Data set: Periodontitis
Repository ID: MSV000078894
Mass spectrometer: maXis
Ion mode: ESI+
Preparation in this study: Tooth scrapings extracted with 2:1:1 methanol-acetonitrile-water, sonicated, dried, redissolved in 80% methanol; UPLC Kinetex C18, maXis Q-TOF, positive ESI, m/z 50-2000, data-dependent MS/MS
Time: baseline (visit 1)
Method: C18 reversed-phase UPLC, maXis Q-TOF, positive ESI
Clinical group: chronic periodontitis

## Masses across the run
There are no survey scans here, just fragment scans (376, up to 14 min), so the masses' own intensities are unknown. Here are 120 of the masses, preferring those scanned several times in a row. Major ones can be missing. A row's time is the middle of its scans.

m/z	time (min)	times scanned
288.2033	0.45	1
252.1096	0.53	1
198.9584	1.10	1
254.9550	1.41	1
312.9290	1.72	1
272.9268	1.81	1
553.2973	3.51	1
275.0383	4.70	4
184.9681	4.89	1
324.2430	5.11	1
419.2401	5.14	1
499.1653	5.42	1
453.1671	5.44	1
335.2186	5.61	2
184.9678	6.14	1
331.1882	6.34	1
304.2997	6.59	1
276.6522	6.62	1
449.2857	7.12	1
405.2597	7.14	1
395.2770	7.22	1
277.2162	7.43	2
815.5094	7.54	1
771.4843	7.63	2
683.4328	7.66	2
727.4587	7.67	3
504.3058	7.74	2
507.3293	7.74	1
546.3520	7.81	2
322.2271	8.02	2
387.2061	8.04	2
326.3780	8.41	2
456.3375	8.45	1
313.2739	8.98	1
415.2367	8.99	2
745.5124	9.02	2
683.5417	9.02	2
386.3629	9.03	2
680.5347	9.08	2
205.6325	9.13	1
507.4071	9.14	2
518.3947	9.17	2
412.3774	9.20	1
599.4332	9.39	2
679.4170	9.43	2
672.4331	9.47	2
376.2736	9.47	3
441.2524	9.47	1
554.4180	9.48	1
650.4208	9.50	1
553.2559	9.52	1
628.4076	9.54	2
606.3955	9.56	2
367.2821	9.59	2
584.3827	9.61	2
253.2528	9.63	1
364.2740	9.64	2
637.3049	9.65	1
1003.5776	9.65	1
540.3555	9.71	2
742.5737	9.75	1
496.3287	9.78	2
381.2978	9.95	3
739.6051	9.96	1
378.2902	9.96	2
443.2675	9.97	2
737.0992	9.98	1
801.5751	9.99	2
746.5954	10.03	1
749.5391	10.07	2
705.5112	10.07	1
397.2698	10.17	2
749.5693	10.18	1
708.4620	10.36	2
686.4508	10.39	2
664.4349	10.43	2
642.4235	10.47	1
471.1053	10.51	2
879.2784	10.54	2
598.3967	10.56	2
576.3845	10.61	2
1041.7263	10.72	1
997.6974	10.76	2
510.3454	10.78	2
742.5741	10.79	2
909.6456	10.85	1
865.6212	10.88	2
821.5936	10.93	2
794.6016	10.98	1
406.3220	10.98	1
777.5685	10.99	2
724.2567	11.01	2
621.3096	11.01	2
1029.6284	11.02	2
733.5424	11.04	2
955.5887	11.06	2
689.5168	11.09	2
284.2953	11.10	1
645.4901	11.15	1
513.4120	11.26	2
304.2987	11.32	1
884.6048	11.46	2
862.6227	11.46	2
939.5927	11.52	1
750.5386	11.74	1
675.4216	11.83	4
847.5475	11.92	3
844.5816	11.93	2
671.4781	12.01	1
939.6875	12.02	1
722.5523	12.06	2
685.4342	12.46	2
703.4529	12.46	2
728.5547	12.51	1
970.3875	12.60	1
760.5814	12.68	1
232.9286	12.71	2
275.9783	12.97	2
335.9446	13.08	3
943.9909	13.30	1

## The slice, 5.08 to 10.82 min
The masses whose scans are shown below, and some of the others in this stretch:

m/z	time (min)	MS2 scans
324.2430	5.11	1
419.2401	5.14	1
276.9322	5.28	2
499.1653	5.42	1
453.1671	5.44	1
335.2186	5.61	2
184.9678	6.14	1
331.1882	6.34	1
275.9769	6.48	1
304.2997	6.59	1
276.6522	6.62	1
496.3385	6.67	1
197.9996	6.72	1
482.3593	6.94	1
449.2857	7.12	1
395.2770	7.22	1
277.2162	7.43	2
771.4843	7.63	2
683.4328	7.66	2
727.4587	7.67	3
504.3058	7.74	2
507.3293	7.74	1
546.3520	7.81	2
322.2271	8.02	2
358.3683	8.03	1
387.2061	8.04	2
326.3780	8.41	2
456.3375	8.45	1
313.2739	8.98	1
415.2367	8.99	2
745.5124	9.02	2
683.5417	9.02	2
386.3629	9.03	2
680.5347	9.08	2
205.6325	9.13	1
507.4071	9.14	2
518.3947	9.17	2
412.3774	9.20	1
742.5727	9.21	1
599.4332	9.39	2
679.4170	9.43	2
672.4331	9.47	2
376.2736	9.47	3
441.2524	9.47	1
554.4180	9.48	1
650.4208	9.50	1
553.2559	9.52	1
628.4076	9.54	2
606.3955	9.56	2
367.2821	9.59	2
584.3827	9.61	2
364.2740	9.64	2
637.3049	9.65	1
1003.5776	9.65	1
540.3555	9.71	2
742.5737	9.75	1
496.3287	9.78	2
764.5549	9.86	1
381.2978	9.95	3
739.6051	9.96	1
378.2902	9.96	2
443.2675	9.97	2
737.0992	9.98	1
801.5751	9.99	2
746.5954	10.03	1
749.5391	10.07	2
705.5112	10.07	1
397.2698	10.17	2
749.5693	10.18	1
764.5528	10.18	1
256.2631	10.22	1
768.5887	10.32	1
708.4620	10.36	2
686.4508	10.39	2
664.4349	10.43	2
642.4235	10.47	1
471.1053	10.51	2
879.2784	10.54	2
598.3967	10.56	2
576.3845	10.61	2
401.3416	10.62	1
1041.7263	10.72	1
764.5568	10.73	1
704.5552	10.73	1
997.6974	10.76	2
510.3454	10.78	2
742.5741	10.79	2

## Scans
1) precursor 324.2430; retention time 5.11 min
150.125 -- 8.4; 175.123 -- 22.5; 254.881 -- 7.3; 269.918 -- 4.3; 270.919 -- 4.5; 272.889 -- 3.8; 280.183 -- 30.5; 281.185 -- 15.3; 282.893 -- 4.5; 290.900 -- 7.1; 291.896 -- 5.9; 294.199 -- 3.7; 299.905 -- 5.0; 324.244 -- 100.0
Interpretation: Likely 4-[4-(diethylamino)benzenecarboximidoyl]-N,N-diethylaniline, CCN(CC)c1ccc(C(=N)c2ccc(N(CC)CC)cc2)cc1 (C21H29N3, [M+H]+).

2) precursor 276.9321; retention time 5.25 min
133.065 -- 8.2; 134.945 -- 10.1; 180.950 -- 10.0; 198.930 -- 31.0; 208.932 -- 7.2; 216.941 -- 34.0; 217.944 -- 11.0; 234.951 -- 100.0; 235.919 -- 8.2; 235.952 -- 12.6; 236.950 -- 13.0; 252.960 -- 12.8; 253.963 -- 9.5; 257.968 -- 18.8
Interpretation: Reads as inorganic or metal-containing ion.

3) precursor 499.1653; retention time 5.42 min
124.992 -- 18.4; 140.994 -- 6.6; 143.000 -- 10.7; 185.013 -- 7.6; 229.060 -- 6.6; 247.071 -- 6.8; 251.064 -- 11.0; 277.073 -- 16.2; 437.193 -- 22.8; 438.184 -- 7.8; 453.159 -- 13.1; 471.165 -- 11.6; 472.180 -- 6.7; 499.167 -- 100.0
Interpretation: Precursor loses CH2O2 to 453.159. No confident formula. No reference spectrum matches.

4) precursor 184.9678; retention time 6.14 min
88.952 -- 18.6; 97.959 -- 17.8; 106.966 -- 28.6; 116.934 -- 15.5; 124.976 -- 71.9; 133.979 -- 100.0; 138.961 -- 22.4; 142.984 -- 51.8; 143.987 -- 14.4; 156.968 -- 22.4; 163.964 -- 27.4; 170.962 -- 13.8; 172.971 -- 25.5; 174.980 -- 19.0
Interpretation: Reads as inorganic or metal-containing ion.

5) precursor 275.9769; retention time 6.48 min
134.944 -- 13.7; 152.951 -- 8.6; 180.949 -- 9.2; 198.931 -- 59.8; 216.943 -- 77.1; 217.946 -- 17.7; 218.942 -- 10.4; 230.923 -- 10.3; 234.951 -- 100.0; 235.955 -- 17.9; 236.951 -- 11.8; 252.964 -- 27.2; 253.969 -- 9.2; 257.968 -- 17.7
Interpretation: Reads as inorganic or metal-containing ion.

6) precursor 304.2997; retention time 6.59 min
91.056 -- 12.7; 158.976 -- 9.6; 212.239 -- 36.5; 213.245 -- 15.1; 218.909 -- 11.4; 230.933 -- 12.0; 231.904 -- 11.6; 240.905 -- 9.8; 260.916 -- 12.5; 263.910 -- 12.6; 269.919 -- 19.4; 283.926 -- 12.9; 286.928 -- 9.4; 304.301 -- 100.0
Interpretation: Tentatively Benzododecinium, CCCCCCCCCCCC[N+](C)(C)Cc1ccccc1 or a related isomer (C21H38N, [M]+).

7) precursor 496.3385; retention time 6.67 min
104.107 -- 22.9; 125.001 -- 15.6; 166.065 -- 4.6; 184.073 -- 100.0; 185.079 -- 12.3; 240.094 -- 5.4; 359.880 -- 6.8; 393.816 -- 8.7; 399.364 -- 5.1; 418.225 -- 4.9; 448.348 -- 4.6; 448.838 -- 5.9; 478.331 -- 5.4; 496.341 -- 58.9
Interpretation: Level 3: LPC 16:0 | C24H50NO7P | [M+H]+.
Assigned peaks: 104.107 C5H14NO+; 125.001 C2H6O4P+; 184.073 C5H15NO4P+; 478.331 C24H49NO6P+ (loss of H2O); 496.341 C24H51NO7P+ precursor

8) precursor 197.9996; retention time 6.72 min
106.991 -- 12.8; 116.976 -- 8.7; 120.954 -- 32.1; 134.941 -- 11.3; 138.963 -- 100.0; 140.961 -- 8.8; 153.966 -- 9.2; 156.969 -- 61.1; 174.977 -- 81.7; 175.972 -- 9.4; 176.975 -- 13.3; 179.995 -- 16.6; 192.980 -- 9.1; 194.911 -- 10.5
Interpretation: Reads as inorganic or metal-containing ion.

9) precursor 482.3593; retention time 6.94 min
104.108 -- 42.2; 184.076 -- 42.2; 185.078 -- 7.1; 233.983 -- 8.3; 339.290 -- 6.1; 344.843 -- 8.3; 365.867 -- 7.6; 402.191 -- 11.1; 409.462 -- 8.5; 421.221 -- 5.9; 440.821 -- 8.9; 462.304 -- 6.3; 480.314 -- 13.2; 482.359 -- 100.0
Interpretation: Best ion formula, uncertain: C24H53NO6P+. Another ion of the same compound would help confirm this.

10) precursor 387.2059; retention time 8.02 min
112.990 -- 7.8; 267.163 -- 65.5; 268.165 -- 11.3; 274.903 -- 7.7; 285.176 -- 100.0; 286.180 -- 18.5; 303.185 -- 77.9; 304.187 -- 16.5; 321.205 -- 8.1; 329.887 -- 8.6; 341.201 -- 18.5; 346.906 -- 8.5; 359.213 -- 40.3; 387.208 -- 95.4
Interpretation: Precursor loses CO to 359.213, CH2O2 to 341.201. Ranked ion formulas (unconfirmed): C17H31N4O4S+ 0.16. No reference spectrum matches.

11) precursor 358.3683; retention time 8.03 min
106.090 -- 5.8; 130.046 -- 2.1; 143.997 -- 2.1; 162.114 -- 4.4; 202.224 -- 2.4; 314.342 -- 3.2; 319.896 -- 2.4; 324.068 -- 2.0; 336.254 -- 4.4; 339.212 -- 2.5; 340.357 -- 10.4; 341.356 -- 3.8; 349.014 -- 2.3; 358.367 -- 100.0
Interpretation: Composition C22H48NO2+; not identified further.

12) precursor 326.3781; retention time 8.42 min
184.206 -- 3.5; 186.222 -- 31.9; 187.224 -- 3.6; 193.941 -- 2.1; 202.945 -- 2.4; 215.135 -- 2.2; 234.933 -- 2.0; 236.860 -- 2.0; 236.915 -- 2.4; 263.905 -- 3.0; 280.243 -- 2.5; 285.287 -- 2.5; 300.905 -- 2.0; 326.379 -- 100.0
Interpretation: Tentatively Didecyl-dimethylammonium, CCCCCCCCCC[N+](C)(C)CCCCCCCCCC or a related isomer (C22H48N, [M]+). Likely class: Organonitrogen compounds.
Candidates for C22H48N [M]+, with the chance of each: 0.39 Didecyl-dimethylammonium, CCCCCCCCCC[N+](C)(C)CCCCCCCCCC; 0.61 not listed
Assigned peaks: 184.206 C12H26N+; 186.222 C12H28N+; 326.379 C22H48N+ precursor

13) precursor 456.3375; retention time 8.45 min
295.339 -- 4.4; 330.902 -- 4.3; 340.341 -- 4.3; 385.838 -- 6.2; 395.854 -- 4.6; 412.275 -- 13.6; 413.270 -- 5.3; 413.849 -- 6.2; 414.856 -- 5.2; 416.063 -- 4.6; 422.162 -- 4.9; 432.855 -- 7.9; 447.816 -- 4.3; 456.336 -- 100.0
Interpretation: Ion C31H42N3+, likely [M]+ of C31H42N3; structure open.

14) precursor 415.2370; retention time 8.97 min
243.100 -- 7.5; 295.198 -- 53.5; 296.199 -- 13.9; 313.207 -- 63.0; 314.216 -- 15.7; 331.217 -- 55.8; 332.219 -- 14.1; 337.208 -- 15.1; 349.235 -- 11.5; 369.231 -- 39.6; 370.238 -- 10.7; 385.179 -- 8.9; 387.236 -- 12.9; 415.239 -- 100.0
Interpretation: Precursor loses CH2O2 to 369.231. Ranked ion formulas (unconfirmed): C19H35N4O4S+ 0.16. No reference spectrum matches.

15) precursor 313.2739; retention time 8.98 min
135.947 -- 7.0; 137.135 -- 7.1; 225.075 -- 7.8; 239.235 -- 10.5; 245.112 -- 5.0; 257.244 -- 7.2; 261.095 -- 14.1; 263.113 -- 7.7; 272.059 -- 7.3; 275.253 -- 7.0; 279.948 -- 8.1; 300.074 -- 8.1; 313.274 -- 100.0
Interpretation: Best ion formula, uncertain: C19H37O3+. A better scan would help confirm this.

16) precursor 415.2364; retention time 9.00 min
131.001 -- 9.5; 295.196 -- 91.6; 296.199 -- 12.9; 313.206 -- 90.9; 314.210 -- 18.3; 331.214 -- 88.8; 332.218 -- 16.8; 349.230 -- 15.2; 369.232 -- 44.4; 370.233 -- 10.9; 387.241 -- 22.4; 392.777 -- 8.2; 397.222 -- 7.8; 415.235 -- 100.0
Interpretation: Precursor loses CO to 387.241, CH2O2 to 369.232. Ranked ion formulas (unconfirmed): C19H35N4O4S+ 0.19. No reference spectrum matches.

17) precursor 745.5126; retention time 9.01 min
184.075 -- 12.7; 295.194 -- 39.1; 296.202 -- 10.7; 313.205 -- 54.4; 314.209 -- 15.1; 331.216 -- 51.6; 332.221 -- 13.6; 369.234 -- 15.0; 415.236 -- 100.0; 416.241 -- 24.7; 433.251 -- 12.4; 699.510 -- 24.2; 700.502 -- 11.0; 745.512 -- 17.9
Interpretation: Precursor loses CH2O2 to 699.510. Ranked ion formulas (unconfirmed): C46H69N2O6+ 0.09. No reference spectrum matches.

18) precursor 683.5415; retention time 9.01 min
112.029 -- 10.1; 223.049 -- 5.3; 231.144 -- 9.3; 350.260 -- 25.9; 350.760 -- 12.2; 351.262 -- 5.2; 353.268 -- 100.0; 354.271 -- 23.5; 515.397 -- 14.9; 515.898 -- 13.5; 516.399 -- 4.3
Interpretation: Composition C38H76NaO8+; not identified further.

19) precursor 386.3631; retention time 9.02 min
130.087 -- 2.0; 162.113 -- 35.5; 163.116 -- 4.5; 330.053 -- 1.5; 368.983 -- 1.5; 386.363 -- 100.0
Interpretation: Best ion formula, uncertain: C23H48NO3+.
Assigned peaks: 130.087 C6H12NO2+; 162.113 C7H16NO3+; 386.363 C23H48NO3+ precursor

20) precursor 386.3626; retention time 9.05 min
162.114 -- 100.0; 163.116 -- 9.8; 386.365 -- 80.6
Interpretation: Ranked ion formulas (unconfirmed): C23H48NO3+ 0.31. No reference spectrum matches.

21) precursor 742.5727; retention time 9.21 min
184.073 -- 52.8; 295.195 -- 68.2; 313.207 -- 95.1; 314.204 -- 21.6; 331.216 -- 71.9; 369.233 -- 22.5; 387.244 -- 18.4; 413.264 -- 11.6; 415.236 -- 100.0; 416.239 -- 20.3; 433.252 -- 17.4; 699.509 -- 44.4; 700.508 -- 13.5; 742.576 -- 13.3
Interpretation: ether phosphatidylcholine; PC O-34:3; C42H80NO7P; [M+H]+. Sum composition; the individual chains are not resolved.
Assigned peaks: 184.073 C5H15NO4P+; 413.264 C19H42O7P+; 742.576 C42H81NO7P+ precursor

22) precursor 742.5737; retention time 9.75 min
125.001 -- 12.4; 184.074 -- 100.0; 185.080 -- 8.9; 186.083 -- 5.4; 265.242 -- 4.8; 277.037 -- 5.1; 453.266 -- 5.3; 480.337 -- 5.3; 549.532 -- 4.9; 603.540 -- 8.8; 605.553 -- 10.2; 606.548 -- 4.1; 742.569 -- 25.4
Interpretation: ether phosphatidylcholine; PC O-34:3; C42H80NO7P; [M+H]+. Sum composition; the individual chains are not resolved.
Assigned peaks: 125.001 C2H6O4P+; 603.540 C39H71O4+; 605.553 C39H73O4+; 606.548 C38H72NO4+; 742.569 C42H81NO7P+ precursor

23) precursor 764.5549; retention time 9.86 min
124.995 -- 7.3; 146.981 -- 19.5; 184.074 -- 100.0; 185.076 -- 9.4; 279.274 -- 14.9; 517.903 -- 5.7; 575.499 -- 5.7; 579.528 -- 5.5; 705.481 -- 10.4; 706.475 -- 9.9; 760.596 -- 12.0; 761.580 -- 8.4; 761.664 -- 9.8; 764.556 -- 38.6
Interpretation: Ion C44H79NO7P+, likely [M+H]+ of C44H78NO7P; structure open.
Assigned peaks: 705.481 C41H70O7P+ (loss of C3H9N); 706.475 C40H69NO7P+ (loss of C4H10); 764.556 C44H79NO7P+ precursor

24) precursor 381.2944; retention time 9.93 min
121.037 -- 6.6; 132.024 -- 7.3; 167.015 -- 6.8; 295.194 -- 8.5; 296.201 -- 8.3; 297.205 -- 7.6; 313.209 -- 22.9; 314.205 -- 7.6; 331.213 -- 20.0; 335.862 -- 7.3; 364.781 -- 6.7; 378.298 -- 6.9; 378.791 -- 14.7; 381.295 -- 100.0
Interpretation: Best ion formula, uncertain: C21H42NaO4+. Another ion of the same compound would help confirm this.

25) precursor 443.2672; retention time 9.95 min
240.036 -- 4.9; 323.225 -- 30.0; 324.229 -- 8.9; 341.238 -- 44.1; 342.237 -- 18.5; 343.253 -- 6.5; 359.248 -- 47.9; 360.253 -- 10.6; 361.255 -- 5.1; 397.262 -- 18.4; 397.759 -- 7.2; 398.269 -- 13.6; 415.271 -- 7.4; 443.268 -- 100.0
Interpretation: Precursor loses CO to 415.271, CH2O2 to 397.262. Ranked ion formulas (unconfirmed): C22H40N2O5P+ 0.09. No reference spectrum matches.

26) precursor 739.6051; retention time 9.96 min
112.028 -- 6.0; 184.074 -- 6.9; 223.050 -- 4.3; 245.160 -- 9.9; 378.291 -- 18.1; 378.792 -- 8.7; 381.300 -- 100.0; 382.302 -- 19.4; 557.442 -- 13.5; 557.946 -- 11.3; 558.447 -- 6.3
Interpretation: Composition C42H84NaO8+; not identified further.

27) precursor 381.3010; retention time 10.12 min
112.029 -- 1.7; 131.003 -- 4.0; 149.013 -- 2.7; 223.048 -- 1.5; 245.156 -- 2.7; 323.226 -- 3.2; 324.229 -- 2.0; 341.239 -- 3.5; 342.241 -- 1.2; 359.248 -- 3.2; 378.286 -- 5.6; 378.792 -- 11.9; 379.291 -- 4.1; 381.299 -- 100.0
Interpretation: Composition C21H42NaO4+; not identified further. Another ion of the same compound would help confirm this.

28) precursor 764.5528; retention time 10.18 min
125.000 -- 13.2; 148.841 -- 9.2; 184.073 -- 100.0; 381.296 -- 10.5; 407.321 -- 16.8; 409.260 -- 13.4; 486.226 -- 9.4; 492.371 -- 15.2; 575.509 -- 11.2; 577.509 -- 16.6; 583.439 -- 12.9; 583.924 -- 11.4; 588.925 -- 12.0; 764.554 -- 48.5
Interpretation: Best ion formula, uncertain: C42H80NNaO7P+. Another ion of the same compound would help confirm this.
Assigned peaks: 575.509 C37H67O4+; 764.554 C42H80NNaO7P+ precursor

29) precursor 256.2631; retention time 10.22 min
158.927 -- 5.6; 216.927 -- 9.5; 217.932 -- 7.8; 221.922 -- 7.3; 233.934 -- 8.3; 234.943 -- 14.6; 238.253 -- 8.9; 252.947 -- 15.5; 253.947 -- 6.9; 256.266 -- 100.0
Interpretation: Best ion formula, uncertain: C16H34NO+. A better scan would help confirm this.

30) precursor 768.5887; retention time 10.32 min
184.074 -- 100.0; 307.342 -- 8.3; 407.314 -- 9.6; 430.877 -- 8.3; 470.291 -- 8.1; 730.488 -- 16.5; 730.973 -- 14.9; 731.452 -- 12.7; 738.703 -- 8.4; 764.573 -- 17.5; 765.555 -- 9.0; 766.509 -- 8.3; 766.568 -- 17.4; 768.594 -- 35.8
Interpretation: Level 3: PC O-36:4 | C44H82NO7P | [M+H]+. Only the total of carbons and double bonds is known.
Assigned peaks: 407.314 C25H43O4+; 768.594 C44H83NO7P+ precursor

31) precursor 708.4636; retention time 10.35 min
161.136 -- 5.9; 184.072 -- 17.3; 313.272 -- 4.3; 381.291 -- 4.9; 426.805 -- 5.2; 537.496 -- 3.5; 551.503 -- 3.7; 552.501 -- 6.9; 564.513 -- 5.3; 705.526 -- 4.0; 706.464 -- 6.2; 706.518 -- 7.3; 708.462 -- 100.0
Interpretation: Best ion formula, uncertain: C39H67NO8P+. A better scan would help confirm this.

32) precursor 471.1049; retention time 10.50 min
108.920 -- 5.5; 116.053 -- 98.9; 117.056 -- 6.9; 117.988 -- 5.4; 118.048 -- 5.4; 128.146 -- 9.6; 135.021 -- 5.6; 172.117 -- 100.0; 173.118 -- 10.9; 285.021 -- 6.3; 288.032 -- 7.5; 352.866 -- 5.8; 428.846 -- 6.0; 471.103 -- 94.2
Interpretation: Probably not a sample metabolite as such: aluminium adduct ion, AlC17H25O12Na+.

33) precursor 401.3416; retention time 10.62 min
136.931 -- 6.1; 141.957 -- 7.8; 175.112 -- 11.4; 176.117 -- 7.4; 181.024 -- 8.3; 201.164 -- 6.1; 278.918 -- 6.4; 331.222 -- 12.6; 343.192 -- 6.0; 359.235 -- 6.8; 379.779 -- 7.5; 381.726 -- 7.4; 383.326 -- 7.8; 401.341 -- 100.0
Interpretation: Best ion formula, uncertain: C27H45O2+. A better scan would help confirm this.

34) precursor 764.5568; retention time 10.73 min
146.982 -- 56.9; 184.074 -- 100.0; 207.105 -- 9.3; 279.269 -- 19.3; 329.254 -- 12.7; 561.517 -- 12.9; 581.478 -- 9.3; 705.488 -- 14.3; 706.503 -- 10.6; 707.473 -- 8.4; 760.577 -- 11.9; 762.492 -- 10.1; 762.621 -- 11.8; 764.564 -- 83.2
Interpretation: Best ion formula, uncertain: C42H80NNaO7P+. Likely class: Glycerophospholipids. Another ion of the same compound would help confirm this.
Assigned peaks: 146.982 C2H5NaO4P+; 705.488 C39H71NaO7P+ (loss of C3H9N); 764.564 C42H80NNaO7P+ precursor

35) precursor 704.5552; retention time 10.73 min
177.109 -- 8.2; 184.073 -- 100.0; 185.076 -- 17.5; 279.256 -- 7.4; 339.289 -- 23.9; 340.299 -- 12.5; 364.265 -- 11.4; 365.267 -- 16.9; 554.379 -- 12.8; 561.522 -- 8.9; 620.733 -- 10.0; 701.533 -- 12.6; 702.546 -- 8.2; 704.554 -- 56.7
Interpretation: Lipid: PC O-31:1 (C39H78NO7P, [M+H]+).
Assigned peaks: 184.073 C5H15NO4P+; 339.289 C21H39O3+; 340.299 C24H38N+; 365.267 C22H37O4+; 704.554 C39H79NO7P+ precursor

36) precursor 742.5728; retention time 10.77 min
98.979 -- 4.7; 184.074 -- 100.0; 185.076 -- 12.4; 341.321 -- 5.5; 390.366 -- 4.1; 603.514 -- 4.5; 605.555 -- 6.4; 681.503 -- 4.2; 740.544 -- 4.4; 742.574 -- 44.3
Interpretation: [M+H]+ of PC O-34:3, C42H80NO7P (rule-based lipid annotation).
Assigned peaks: 341.321 C25H41+; 605.555 C39H73O4+; 742.574 C42H81NO7P+ precursor

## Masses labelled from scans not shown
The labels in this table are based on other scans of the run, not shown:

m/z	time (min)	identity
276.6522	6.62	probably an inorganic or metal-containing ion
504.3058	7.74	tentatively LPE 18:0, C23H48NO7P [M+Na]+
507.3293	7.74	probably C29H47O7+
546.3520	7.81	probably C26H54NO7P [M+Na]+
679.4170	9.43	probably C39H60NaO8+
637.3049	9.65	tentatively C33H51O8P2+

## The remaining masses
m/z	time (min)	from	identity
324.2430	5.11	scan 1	likely 4-[4-(diethylamino)benzenecarboximidoyl]-N,N-diethylaniline, C21H29N3 [M+H]+, usually a lab contaminant
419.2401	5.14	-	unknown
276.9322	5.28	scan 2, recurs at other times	probably an inorganic or metal-containing ion (perhaps background, or a peak's tail)
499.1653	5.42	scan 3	unknown
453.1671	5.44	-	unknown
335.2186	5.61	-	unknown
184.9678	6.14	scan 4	probably an inorganic or metal-containing ion
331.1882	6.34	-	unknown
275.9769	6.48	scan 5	probably an inorganic or metal-containing ion
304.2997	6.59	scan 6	tentatively Benzododecinium or an isomer, C21H38N [M]+, usually a lab contaminant
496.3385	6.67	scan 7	LPC 16:0, C24H50NO7P [M+H]+
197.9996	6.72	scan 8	probably an inorganic or metal-containing ion
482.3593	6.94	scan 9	tentatively C24H53NO6P+
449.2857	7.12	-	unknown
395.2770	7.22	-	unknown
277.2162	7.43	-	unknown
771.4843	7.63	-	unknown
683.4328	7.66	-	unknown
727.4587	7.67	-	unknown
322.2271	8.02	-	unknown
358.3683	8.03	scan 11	probably C22H48NO2+
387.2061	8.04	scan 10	unknown
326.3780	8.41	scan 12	tentatively Didecyl-dimethylammonium or an isomer, C22H48N [M]+, usually a lab contaminant
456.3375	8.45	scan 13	probably C31H42N3 [M]+
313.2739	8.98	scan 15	tentatively C19H37O3+
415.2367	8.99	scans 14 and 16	unknown
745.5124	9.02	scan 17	unknown
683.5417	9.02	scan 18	C38H76NaO8+
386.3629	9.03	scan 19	tentatively C23H48NO3+
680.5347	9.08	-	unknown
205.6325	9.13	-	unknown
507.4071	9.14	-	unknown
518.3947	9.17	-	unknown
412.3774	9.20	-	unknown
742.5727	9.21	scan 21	PC O-34:3, C42H80NO7P [M+H]+
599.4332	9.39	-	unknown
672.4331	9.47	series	likely an ethoxylated polymer, one of a series with steps of C2H4O
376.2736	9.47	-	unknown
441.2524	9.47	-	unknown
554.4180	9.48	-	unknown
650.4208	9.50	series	likely an ethoxylated polymer, one of a series with steps of C2H4O
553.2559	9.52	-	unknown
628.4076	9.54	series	likely an ethoxylated polymer, one of a series with steps of C2H4O
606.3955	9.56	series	likely an ethoxylated polymer, one of a series with steps of C2H4O
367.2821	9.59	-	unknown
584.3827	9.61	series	likely an ethoxylated polymer, one of a series with steps of C2H4O
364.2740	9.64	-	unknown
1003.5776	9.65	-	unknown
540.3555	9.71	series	likely an ethoxylated polymer, one of a series with steps of C2H4O
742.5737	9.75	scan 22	PC O-34:3, C42H80NO7P [M+H]+
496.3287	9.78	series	likely an ethoxylated polymer, one of a series with steps of C2H4O
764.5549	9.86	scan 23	probably C44H78NO7P [M+H]+
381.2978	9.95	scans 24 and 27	tentatively C21H42NaO4+
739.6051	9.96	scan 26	C42H84NaO8+
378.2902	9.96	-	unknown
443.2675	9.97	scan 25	unknown
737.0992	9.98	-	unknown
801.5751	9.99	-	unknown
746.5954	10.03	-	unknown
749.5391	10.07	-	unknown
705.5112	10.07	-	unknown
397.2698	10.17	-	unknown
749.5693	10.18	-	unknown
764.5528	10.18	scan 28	tentatively C42H80NNaO7P+
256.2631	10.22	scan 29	tentatively C16H34NO+
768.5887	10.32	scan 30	PC O-36:4, C44H82NO7P [M+H]+
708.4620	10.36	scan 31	tentatively C39H67NO8P+, in a PEG-type series, so probably a contaminant
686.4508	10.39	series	likely an ethoxylated polymer, one of a series with steps of C2H4O
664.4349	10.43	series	likely an ethoxylated polymer, one of a series with steps of C2H4O
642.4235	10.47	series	likely an ethoxylated polymer, one of a series with steps of C2H4O
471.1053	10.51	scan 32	probably an aluminium adduct ion
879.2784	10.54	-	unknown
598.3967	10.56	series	likely an ethoxylated polymer, one of a series with steps of C2H4O
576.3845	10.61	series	likely an ethoxylated polymer, one of a series with steps of C2H4O
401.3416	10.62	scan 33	tentatively C27H45O2+
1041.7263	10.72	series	likely an ethoxylated polymer, one of a series with steps of C2H4O
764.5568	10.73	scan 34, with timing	probably [M+Na]+ of the molecule that gives 742.5741 (PC O-34:3)
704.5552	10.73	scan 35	PC O-31:1, C39H78NO7P [M+H]+
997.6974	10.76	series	likely an ethoxylated polymer, one of a series with steps of C2H4O
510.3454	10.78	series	likely an ethoxylated polymer, one of a series with steps of C2H4O
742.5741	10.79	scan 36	PC O-34:3, C42H80NO7P [M+H]+

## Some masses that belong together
- At 10.79 min, 2 masses probably come from one molecule, PC O-34:3 (C42H80NO7P): 742.5741 [M+H]+ and 764.5568 [M+Na]+.